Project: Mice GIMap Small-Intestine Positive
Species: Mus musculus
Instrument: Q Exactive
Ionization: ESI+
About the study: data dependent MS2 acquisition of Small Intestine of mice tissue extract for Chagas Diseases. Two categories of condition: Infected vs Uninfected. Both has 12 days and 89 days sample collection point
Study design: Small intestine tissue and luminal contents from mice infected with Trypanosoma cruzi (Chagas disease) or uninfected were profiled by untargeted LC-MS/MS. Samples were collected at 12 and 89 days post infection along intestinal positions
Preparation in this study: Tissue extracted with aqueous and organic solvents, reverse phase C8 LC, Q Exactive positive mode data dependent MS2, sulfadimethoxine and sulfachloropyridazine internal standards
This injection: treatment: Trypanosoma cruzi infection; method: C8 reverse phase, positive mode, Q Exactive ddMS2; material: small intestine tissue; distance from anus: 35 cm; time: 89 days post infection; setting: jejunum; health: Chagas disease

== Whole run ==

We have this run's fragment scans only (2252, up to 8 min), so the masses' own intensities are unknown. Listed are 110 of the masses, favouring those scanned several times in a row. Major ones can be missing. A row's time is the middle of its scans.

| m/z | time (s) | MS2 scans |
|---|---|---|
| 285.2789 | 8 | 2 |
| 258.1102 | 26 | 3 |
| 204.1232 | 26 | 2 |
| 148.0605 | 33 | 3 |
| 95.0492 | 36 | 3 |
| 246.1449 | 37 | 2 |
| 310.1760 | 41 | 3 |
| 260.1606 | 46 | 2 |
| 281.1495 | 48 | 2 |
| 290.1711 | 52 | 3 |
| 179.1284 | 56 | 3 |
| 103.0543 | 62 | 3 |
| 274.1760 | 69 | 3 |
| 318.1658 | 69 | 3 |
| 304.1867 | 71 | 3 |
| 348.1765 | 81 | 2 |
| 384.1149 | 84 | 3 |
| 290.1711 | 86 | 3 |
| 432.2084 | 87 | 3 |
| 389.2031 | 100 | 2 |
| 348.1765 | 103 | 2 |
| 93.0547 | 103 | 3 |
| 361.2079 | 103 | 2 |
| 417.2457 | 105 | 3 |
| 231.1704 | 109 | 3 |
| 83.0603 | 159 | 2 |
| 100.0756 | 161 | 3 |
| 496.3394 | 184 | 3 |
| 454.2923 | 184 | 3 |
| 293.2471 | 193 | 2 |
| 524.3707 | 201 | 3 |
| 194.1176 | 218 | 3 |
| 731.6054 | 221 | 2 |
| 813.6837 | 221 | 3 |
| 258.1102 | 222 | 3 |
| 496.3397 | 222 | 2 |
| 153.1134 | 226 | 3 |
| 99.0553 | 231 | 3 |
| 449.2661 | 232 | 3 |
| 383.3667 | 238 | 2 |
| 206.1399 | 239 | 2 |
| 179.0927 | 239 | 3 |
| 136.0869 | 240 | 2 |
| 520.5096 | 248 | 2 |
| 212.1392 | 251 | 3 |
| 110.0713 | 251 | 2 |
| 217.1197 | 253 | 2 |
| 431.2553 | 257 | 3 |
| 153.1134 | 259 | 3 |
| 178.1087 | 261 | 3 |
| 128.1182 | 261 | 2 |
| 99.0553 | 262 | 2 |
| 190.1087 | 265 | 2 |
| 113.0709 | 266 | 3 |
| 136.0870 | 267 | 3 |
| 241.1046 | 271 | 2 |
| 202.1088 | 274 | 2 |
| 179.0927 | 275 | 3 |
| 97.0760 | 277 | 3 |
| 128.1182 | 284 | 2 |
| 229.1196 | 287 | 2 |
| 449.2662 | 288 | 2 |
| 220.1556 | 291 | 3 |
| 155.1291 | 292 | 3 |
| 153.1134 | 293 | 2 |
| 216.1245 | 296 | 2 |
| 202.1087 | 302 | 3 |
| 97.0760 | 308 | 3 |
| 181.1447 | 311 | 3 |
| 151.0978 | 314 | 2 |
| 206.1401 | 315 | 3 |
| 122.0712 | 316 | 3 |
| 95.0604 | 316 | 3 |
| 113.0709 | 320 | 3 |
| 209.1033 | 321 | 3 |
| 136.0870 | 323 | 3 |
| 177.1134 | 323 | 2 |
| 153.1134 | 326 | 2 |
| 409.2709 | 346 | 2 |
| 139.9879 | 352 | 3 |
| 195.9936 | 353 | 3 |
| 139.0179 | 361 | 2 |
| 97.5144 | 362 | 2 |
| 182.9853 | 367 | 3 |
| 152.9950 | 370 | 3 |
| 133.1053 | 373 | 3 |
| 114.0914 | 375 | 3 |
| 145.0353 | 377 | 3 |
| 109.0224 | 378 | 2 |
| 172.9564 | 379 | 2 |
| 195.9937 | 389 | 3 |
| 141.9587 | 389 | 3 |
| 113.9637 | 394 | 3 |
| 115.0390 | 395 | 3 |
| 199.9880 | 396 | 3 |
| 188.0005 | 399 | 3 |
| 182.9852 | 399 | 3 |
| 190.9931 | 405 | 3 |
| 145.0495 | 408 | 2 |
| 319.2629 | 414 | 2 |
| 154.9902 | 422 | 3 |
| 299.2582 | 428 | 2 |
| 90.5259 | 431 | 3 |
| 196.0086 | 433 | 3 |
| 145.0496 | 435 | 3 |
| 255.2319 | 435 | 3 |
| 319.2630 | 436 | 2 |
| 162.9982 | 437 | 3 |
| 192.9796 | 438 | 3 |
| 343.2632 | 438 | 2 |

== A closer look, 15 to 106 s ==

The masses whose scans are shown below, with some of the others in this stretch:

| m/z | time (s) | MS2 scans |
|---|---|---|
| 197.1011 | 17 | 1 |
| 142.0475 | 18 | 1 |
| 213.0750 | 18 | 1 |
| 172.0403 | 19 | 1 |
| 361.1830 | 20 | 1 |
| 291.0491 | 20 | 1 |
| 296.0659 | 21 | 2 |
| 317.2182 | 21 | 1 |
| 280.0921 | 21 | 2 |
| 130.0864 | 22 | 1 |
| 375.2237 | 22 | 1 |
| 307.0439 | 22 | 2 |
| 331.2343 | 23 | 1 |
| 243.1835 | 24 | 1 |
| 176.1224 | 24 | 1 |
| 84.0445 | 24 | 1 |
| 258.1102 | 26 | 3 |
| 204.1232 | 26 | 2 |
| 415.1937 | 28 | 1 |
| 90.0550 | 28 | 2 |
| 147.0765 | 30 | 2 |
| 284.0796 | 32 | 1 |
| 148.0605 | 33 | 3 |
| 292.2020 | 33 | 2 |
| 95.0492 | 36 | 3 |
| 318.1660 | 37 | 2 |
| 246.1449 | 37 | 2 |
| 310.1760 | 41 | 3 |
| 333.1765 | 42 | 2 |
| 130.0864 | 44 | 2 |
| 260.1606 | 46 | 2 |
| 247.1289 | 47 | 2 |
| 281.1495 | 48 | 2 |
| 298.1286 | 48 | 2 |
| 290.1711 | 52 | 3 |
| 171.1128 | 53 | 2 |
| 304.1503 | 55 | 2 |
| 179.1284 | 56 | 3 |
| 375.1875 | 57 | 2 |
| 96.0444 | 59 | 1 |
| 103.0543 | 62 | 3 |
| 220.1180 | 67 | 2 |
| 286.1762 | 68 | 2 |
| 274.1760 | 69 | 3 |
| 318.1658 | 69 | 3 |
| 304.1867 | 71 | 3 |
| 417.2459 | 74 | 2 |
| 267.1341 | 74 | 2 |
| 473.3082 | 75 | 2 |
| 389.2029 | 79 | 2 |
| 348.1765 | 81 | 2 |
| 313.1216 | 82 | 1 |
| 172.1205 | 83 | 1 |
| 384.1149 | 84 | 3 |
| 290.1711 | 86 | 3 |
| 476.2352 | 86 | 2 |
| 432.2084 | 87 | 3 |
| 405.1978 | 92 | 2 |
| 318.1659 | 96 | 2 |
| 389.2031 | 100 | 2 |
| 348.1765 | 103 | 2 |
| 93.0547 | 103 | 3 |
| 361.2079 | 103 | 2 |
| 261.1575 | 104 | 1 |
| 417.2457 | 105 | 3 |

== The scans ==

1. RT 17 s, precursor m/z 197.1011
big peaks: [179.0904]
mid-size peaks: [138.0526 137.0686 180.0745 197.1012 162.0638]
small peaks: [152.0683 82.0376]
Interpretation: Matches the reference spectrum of Arginine. Formula C6H14N4O2, ion [M+Na]+, structure NC(N)=NCCCC(N)C(=O)O. (Carboxylic acids and derivatives).
Assigned peaks:
137.0686: C5H10N2NaO+ (loss of CH4N2O)
138.0526: C5H9NNaO2+ (loss of CH5N3)
179.0904: C6H12N4NaO+ (loss of H2O)
180.0745: C6H11N3NaO2+ (loss of NH3)
197.1012: precursor

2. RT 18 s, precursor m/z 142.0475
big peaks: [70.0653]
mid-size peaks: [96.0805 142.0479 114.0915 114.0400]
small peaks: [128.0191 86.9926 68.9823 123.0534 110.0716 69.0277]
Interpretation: Tentative composition C4H9NNaO3+. (p = 0.73).
Chance of each structure for C4H9NO3 [M+Na]+:
threonine, CC(O)C(N)C(=O)O: 39%
other: 61%

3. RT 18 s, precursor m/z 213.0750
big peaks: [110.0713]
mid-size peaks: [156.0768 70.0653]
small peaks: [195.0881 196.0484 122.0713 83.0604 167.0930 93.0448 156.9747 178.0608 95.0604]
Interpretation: Elutes with scan 1, and the two masses fit one molecule, C6H14N4O2, as [M+Na]+ there and [M+K]+ here. [M+K]+ of C6H14N4O2; a weak lead is Arginine, NC(N)=NCCCC(N)C(=O)O or something close to it. (p = 0.58). Likely class: Carboxylic acids and derivatives.
Chance of each structure for C6H14N4O2 [M+K]+:
Arginine, NC(N)=NCCCC(N)C(=O)O: 33%
other: 67%
Assigned peaks:
70.0653: C4H8N+
83.0604: C4H7N2+
93.0448: C5H5N2+
110.0713: C5H8N3+
122.0713: C6H8N3+
156.0768: C6H10N3O2+
196.0484: C6H11KN3O2+ (loss of NH3)

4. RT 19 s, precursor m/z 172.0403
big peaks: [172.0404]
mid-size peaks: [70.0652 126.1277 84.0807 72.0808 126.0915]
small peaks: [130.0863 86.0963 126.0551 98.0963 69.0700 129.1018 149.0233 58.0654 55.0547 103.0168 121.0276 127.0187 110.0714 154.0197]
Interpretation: [M+Na]+ of C5H11NO2S; best candidate, uncertain: Methionine, CSCCC(N)C(=O)O. (p = 0.65).
Chance of each structure for C5H11NO2S [M+Na]+:
Methionine, CSCCC(N)C(=O)O: 65%
other: 35%
Assigned peaks:
55.0547: C4H7+
58.0654: C3H8N+
69.0700: C5H9+
70.0652: C4H8N+
72.0808: C4H10N+ (loss of CHNaO2S)
84.0807: C5H10N+ (loss of HNaO2S)
127.0187: C4H8NaOS+ (loss of CH3NO)
172.0404: precursor

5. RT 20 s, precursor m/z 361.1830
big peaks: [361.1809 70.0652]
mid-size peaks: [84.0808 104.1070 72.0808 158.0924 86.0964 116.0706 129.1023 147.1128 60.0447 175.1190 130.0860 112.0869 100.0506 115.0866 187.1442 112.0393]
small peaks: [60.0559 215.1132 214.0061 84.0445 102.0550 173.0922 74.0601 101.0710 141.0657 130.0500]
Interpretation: Low-mass fragments fit 173.0922 C7H13N2O3+, 158.0924 C6H12N3O2+, 147.1128 C6H15N2O2+, 141.0657 C6H9N2O2+, 130.0860 C6H12NO2+, 130.0500 C5H8NO3+, 129.1023 C6H13N2O+, 116.0706 C5H10NO2+, 115.0866 C5H11N2O+, 112.0869 C5H10N3+, 112.0393 C5H6NO2+, 104.1070 C5H14NO+, 102.0550 C4H8NO2+, 101.0710 C4H9N2O+, 100.0506 C3H6N3O+, 86.0964 C5H12N+, 84.0808 C5H10N+, 84.0445 C4H6NO+, 74.0601 C3H8NO+, 72.0808 C4H10N+, 70.0652 C4H8N+, 60.0447 C2H6NO+. Ranked ion formulas (unconfirmed): C13H25N6O6+ 0.28. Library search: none.

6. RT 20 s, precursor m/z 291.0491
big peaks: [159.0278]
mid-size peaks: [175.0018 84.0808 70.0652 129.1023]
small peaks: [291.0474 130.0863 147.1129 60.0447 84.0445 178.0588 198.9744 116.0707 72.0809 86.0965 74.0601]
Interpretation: [M+K]+ of C10H12N4O4; a weak lead is Deoxyinosine, O=c1[nH]cnc2c1ncn2C1CC(O)C(CO)O1 or something close to it. Another ion of the same compound would help confirm this. (p = 0.52).
Assigned peaks:
60.0447: C2H6NO+
70.0652: C4H8N+
84.0445: C4H6NO+
84.0808: C5H10N+
116.0707: C5H10NO2+
291.0474: precursor

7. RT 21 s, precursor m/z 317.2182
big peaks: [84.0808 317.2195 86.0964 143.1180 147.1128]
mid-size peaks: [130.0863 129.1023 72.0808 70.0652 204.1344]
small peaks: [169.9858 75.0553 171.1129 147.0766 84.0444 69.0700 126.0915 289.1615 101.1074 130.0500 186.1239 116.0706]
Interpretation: Likely formula C14H28N4O4 ([M+H]+, ion C14H29N4O4+). (p = 0.98). Likely class: Polypeptides.
Chance of each structure for C14H28N4O4 [M+H]+:
leucylglycyllysine, CC(C)CC(N)C(=O)NCC(=O)NC(CCCCN)C(=O)O: 9%
isoleucylglycyllysine, CCC(C)C(N)C(=O)NCC(=O)NC(CCCCN)C(=O)O: 7%
glycylisoleucyllysine, CCC(C)C(NC(=O)CN)C(=O)NC(CCCCN)C(=O)O: 4%
other: 80%
Assigned peaks:
70.0652: C4H8N+
72.0808: C4H10N+
75.0553: C2H7N2O+
84.0444: C4H6NO+
84.0808: C5H10N+
86.0964: C5H12N+
129.1023: C6H13N2O+
130.0863: C6H12NO2+
143.1180: C7H15N2O+
147.0766: C5H11N2O3+
147.1128: C6H15N2O2+
171.1129: C8H15N2O2+
204.1344: C8H18N3O3+
317.2195: precursor

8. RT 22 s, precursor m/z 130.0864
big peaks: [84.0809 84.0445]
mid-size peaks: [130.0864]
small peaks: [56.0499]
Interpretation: [M+H]+ of C6H11NO2; best candidate, uncertain: Pipecolic acid, O=C(O)C1CCCCN1. (p = 0.70). Likely class: Carboxylic acids and derivatives.
Chance of each structure for C6H11NO2 [M+H]+:
Pipecolic acid, O=C(O)C1CCCCN1: 70%
other: 30%
Assigned peaks:
56.0499: C3H6N+ (loss of C3H6O2)
84.0445: C4H6NO+ (loss of C2H6O)
84.0809: C5H10N+ (loss of CH2O2)
130.0864: precursor

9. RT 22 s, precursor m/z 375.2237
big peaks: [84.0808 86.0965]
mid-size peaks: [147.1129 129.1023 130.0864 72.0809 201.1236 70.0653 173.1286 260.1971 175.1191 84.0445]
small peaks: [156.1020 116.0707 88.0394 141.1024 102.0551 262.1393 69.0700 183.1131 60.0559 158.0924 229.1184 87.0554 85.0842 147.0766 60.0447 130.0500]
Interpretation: Ranked ion formulas (unconfirmed): C16H31N4O6+ 0.89. Top candidate: [M+H]+ of C16H30N4O6. Under C16H31N4O6+: assigned ions: 262.1393 C10H20N3O5+, 260.1971 C12H26N3O3+, 229.1184 C10H17N2O4+, 201.1236 C9H17N2O3+, 183.1131 C9H15N2O2+, 175.1191 C6H15N4O2+, 173.1286 C8H17N2O2+, 158.0924 C6H12N3O2+, 156.1020 C8H14NO2+, 147.1129 C6H15N2O2+, 147.0766 C5H11N2O3+, 141.1024 C7H13N2O+, 130.0864 C6H12NO2+, 129.1023 C6H13N2O+, 116.0707 C5H10NO2+, 102.0551 C4H8NO2+, 88.0394 C3H6NO2+, 87.0554 C3H7N2O+, 86.0965 C5H12N+, 84.0808 C5H10N+, 84.0445 C4H6NO+, 72.0809 C4H10N+, 70.0653 C4H8N+, 69.0700 C5H9+. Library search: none.

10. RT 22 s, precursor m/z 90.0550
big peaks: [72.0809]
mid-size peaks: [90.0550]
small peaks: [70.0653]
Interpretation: Composition C3H8NO2+; not identified further. May be an in-source fragment. Some main peaks are unassigned, so the spectrum may be mixed.

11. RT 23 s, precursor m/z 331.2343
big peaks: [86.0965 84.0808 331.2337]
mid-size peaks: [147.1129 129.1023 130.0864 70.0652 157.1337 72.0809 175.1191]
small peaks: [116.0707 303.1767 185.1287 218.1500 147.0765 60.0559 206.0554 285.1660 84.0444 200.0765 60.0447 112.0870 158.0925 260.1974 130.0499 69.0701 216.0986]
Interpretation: [M+H]+ of C15H30N4O4; a weak lead is alanylisoleucyllysine, CCC(C)C(NC(=O)C(C)N)C(=O)NC(CCCCN)C(=O)O or something close to it. (p = 0.51). Likely class: Polypeptides.
Chance of each structure for C15H30N4O4 [M+H]+:
alanylisoleucyllysine, CCC(C)C(NC(=O)C(C)N)C(=O)NC(CCCCN)C(=O)O: 8%
alanylleucyllysine, CC(C)CC(NC(=O)C(C)N)C(=O)NC(CCCCN)C(=O)O: 6%
other: 86%
Assigned peaks:
60.0447: C2H6NO+
70.0652: C4H8N+
72.0809: C4H10N+
84.0444: C4H6NO+
84.0808: C5H10N+
86.0965: C5H12N+
116.0707: C5H10NO2+
129.1023: C6H13N2O+
130.0864: C6H12NO2+
147.0765: C5H11N2O3+
147.1129: C6H15N2O2+
157.1337: C8H17N2O+
175.1191: C6H15N4O2+
185.1287: C9H17N2O2+
218.1500: C9H20N3O3+
331.2337: precursor

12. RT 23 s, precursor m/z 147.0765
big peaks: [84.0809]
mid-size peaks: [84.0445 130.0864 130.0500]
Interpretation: Composition C5H11N2O3+; not identified further.

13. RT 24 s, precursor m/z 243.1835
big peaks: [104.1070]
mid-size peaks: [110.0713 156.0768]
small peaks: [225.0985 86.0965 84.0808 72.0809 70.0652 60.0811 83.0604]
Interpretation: Low-mass fragments fit 156.0768 C6H10N3O2+, 110.0713 C5H8N3+, 104.1070 C5H14NO+, 86.0965 C5H12N+, 84.0808 C5H10N+. No confident formula. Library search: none.

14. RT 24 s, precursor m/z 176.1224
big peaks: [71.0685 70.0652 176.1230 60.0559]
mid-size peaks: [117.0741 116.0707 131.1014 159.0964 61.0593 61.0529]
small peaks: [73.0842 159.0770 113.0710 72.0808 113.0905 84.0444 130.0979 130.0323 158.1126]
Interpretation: Composition C6H15N4O2+; not identified further. The selected precursor is its M+1 isotope peak.

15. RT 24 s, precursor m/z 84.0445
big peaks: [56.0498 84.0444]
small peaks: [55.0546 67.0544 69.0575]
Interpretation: Likely formula C4H5NO ([M+H]+, ion C4H6NO+). (p = 0.80).
Assigned peaks:
56.0498: C3H6N+ (loss of CO)
84.0444: precursor

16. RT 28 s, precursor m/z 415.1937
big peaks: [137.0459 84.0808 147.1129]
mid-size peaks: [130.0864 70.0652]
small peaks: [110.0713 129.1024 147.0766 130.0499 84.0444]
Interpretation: Low-mass fragments fit 147.1129 C6H15N2O2+, 147.0766 C5H11N2O3+, 137.0459 C5H5N4O+, 130.0864 C6H12NO2+, 129.1024 C6H13N2O+, 110.0713 C5H8N3+, 84.0808 C5H10N+, 70.0652 C4H8N+. Ranked ion formulas (unconfirmed): C16H27N6O7+ 0.35. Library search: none.

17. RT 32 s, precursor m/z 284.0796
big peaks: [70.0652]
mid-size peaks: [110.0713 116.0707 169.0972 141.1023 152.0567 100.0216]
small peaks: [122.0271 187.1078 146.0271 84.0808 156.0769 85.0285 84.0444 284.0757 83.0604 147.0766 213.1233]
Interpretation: Low-mass fragments fit 169.0972 C8H13N2O2+, 156.0769 C6H10N3O2+, 141.1023 C7H13N2O+, 116.0707 C5H10NO2+, 110.0713 C5H8N3+, 85.0285 C4H5O2+, 84.0808 C5H10N+, 84.0444 C4H6NO+, 70.0652 C4H8N+. No confident formula. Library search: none.

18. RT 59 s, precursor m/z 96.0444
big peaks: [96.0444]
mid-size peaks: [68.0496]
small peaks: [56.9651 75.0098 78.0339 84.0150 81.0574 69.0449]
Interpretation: Likely formula C5H5NO ([M+H]+, ion C5H6NO+). (p = 0.88).
Chance of each structure for C5H5NO [M+H]+:
3-hydroxypyridine, Oc1cccnc1: 30%
4-Pyridinol, O=c1cc[nH]cc1: 6%
1H-Pyrrole-2-carbaldehyde, O=Cc1ccc[nH]1: 5%
other: 59%
Assigned peaks:
68.0496: C4H6N+ (loss of CO)
78.0339: C5H4N+ (loss of H2O)
96.0444: precursor

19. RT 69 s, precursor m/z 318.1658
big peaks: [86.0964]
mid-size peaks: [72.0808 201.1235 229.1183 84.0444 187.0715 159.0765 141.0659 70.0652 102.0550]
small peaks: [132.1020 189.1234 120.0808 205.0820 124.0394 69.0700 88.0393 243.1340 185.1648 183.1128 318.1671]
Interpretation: [M+H]+ of C13H23N3O6; a weak lead is Ile-Asp-Ala, CCC(C)C(N)C(=O)NC(CC(=O)O)C(=O)NC(C)C(=O)O or something close to it. (p = 0.52). Likely class: Polypeptides.
Chance of each structure for C13H23N3O6 [M+H]+:
Ile-Asp-Ala, CCC(C)C(N)C(=O)NC(CC(=O)O)C(=O)NC(C)C(=O)O: 43%
Leu-Asp-Ala, CC(C)CC(N)C(=O)NC(CC(=O)O)C(=O)NC(C)C(=O)O: 9%
other: 48%
Assigned peaks:
69.0700: C5H9+
70.0652: C4H8N+
72.0808: C4H10N+
84.0444: C4H6NO+
86.0964: C5H12N+
88.0393: C3H6NO2+
102.0550: C4H8NO2+
120.0808: C8H10N+
124.0394: C6H6NO2+
132.1020: C6H14NO2+
141.0659: C6H9N2O2+
159.0765: C6H11N2O3+
187.0715: C7H11N2O4+
189.1234: C8H17N2O3+
201.1235: C9H17N2O3+
205.0820: C7H13N2O5+
229.1183: C10H17N2O4+ (loss of C3H7NO2)
243.1340: C11H19N2O4+ (loss of C2H5NO2)
318.1671: precursor

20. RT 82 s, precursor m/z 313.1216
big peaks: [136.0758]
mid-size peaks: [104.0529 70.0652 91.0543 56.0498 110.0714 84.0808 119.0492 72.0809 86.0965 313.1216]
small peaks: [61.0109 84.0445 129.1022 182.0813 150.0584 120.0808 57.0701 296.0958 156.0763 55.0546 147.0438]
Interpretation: Likely Methionyl-tyrosine, CSCCC(N)C(=O)NC(Cc1ccc(O)cc1)C(=O)O or a close isomer (C14H20N2O4S, [M+H]+). (p = 0.76). Likely class: Carboxylic acids and derivatives.
Assigned peaks:
56.0498: C3H6N+
61.0109: C2H5S+
70.0652: C4H8N+
72.0809: C4H10N+
84.0445: C4H6NO+
84.0808: C5H10N+
86.0965: C5H12N+
91.0543: C7H7+
104.0529: C4H10NS+
119.0492: C8H7O+
120.0808: C8H10N+
129.1022: C6H13N2O+
136.0758: C8H10NO+
150.0584: C5H12NO2S+
182.0813: C9H12NO3+
313.1216: precursor

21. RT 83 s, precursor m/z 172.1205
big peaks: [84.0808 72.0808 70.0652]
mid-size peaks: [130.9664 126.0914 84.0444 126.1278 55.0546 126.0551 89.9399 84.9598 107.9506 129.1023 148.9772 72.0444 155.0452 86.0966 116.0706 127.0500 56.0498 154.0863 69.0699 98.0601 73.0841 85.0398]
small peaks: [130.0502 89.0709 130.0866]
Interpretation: Low-mass fragments fit 130.0866 C6H12NO2+, 129.1023 C6H13N2O+, 126.1278 C8H16N+, 126.0914 C7H12NO+, 116.0706 C5H10NO2+, 98.0601 C5H8NO+, 89.0709 C3H9N2O+, 85.0398 C3H5N2O+. No confident formula. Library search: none.

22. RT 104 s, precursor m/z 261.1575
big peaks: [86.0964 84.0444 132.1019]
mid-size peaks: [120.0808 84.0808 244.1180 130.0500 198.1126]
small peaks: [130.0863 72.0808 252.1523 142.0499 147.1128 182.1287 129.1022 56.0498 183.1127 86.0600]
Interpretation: Low-mass fragments fit 132.1019 C6H14NO2+, 130.0863 C6H12NO2+, 130.0500 C5H8NO3+, 120.0808 C8H10N+, 86.0964 C5H12N+, 84.0808 C5H10N+, 84.0444 C4H6NO+, 72.0808 C4H10N+. No confident formula. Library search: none.

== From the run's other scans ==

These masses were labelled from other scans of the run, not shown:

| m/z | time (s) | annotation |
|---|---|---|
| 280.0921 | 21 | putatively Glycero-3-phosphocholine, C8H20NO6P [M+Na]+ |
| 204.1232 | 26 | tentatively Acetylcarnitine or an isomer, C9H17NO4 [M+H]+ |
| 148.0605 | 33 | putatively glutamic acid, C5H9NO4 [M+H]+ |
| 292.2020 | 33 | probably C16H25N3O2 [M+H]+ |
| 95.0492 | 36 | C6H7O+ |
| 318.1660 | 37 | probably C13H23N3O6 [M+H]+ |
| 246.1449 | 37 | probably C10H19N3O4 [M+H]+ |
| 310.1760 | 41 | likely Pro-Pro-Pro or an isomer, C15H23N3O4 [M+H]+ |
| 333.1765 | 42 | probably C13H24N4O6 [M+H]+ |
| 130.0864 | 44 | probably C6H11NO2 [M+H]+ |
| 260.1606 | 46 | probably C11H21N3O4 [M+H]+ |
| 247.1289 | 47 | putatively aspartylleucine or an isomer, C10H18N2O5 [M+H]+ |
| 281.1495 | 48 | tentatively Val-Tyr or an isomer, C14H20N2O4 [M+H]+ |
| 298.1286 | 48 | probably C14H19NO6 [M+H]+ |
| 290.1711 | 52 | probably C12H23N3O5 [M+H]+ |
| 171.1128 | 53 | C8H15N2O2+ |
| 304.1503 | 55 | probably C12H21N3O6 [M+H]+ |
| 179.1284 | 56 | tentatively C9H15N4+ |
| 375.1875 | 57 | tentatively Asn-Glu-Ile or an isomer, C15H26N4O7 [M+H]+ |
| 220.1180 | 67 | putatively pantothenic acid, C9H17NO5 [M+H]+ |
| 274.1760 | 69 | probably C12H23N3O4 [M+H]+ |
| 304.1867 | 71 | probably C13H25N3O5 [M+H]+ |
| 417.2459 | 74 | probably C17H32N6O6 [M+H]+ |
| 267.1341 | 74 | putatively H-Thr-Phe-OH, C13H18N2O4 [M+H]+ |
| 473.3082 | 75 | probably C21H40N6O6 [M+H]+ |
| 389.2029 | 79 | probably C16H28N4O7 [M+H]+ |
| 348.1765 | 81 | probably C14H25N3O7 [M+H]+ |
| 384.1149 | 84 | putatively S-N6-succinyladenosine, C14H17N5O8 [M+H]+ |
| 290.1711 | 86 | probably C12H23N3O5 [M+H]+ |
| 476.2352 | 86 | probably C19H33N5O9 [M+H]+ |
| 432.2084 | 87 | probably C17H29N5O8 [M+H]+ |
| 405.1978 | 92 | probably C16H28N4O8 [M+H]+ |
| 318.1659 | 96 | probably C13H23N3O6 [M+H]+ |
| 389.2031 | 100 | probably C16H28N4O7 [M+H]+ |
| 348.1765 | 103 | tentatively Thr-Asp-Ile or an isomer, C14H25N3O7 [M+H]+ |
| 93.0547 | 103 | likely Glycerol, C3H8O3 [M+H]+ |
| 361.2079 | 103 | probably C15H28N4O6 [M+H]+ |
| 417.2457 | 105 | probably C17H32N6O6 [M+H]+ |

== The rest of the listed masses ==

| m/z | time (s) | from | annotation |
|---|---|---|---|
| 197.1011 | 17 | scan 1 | putatively Arginine, C6H14N4O2 [M+Na]+ |
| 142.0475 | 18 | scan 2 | tentatively C4H9NNaO3+ |
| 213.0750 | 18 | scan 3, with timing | probably [M+K]+ of the molecule that gives 197.1011 (putatively Arginine) |
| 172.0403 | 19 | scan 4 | tentatively Methionine, C5H11NO2S [M+Na]+ |
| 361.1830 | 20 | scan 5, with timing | probably [M+2Na-H]+ of the molecule that gives 317.2182 (C14H28N4O4) |
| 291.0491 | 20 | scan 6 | tentatively Deoxyinosine or an isomer, C10H12N4O4 [M+K]+ |
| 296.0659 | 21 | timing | probably [M+K]+ of the molecule that gives 280.0921 (putatively Glycero-3-phosphocholine) |
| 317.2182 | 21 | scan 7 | probably C14H28N4O4 [M+H]+ |
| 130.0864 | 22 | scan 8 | tentatively Pipecolic acid, C6H11NO2 [M+H]+ |
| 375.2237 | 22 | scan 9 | unlabelled |
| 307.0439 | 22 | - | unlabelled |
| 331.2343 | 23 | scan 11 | tentatively alanylisoleucyllysine or an isomer, C15H30N4O4 [M+H]+ |
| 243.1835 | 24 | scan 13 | unlabelled |
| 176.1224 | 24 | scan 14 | perhaps an isotope peak of C6H15N4O2+ |
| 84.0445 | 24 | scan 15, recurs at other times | probably C4H5NO [M+H]+ (perhaps background, or a peak's tail) |
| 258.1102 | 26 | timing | probably [M+H]+ of the molecule that gives 280.0921 (putatively Glycero-3-phosphocholine) |
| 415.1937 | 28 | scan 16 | unlabelled |
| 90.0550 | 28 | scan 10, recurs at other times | probably C3H8NO2+ (the spectrum may be mixed) (perhaps background, or a peak's tail) |
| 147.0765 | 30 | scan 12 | probably C5H11N2O3+ |
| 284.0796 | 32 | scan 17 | unlabelled |
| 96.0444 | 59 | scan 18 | probably C5H5NO [M+H]+ |
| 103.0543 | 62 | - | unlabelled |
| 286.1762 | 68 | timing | probably [M+H-H2O]+ of the molecule that gives 304.1867 (C13H25N3O5) |
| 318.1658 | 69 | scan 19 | tentatively Ile-Asp-Ala or an isomer, C13H23N3O6 [M+H]+ |
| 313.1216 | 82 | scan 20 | likely Methionyl-tyrosine or an isomer, C14H20N2O4S [M+H]+ |
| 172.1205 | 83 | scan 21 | unlabelled |
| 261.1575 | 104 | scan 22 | unlabelled |

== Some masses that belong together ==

- At 17 s, 2 masses probably come from one molecule, putatively Arginine (C6H14N4O2): 197.1011 [M+Na]+ and 213.0750 [M+K]+.
- At 21 s, 2 masses probably come from one molecule, C14H28N4O4: 317.2182 [M+H]+ and 361.1830 [M+2Na-H]+.
- At 21 s, 3 masses probably come from one molecule, putatively Glycero-3-phosphocholine (C8H20NO6P): 280.0921 [M+Na]+, 258.1102 [M+H]+ and 296.0659 [M+K]+.
- At 71 s, 2 masses probably come from one molecule, C13H25N3O5: 304.1867 [M+H]+ and 286.1762 [M+H-H2O]+.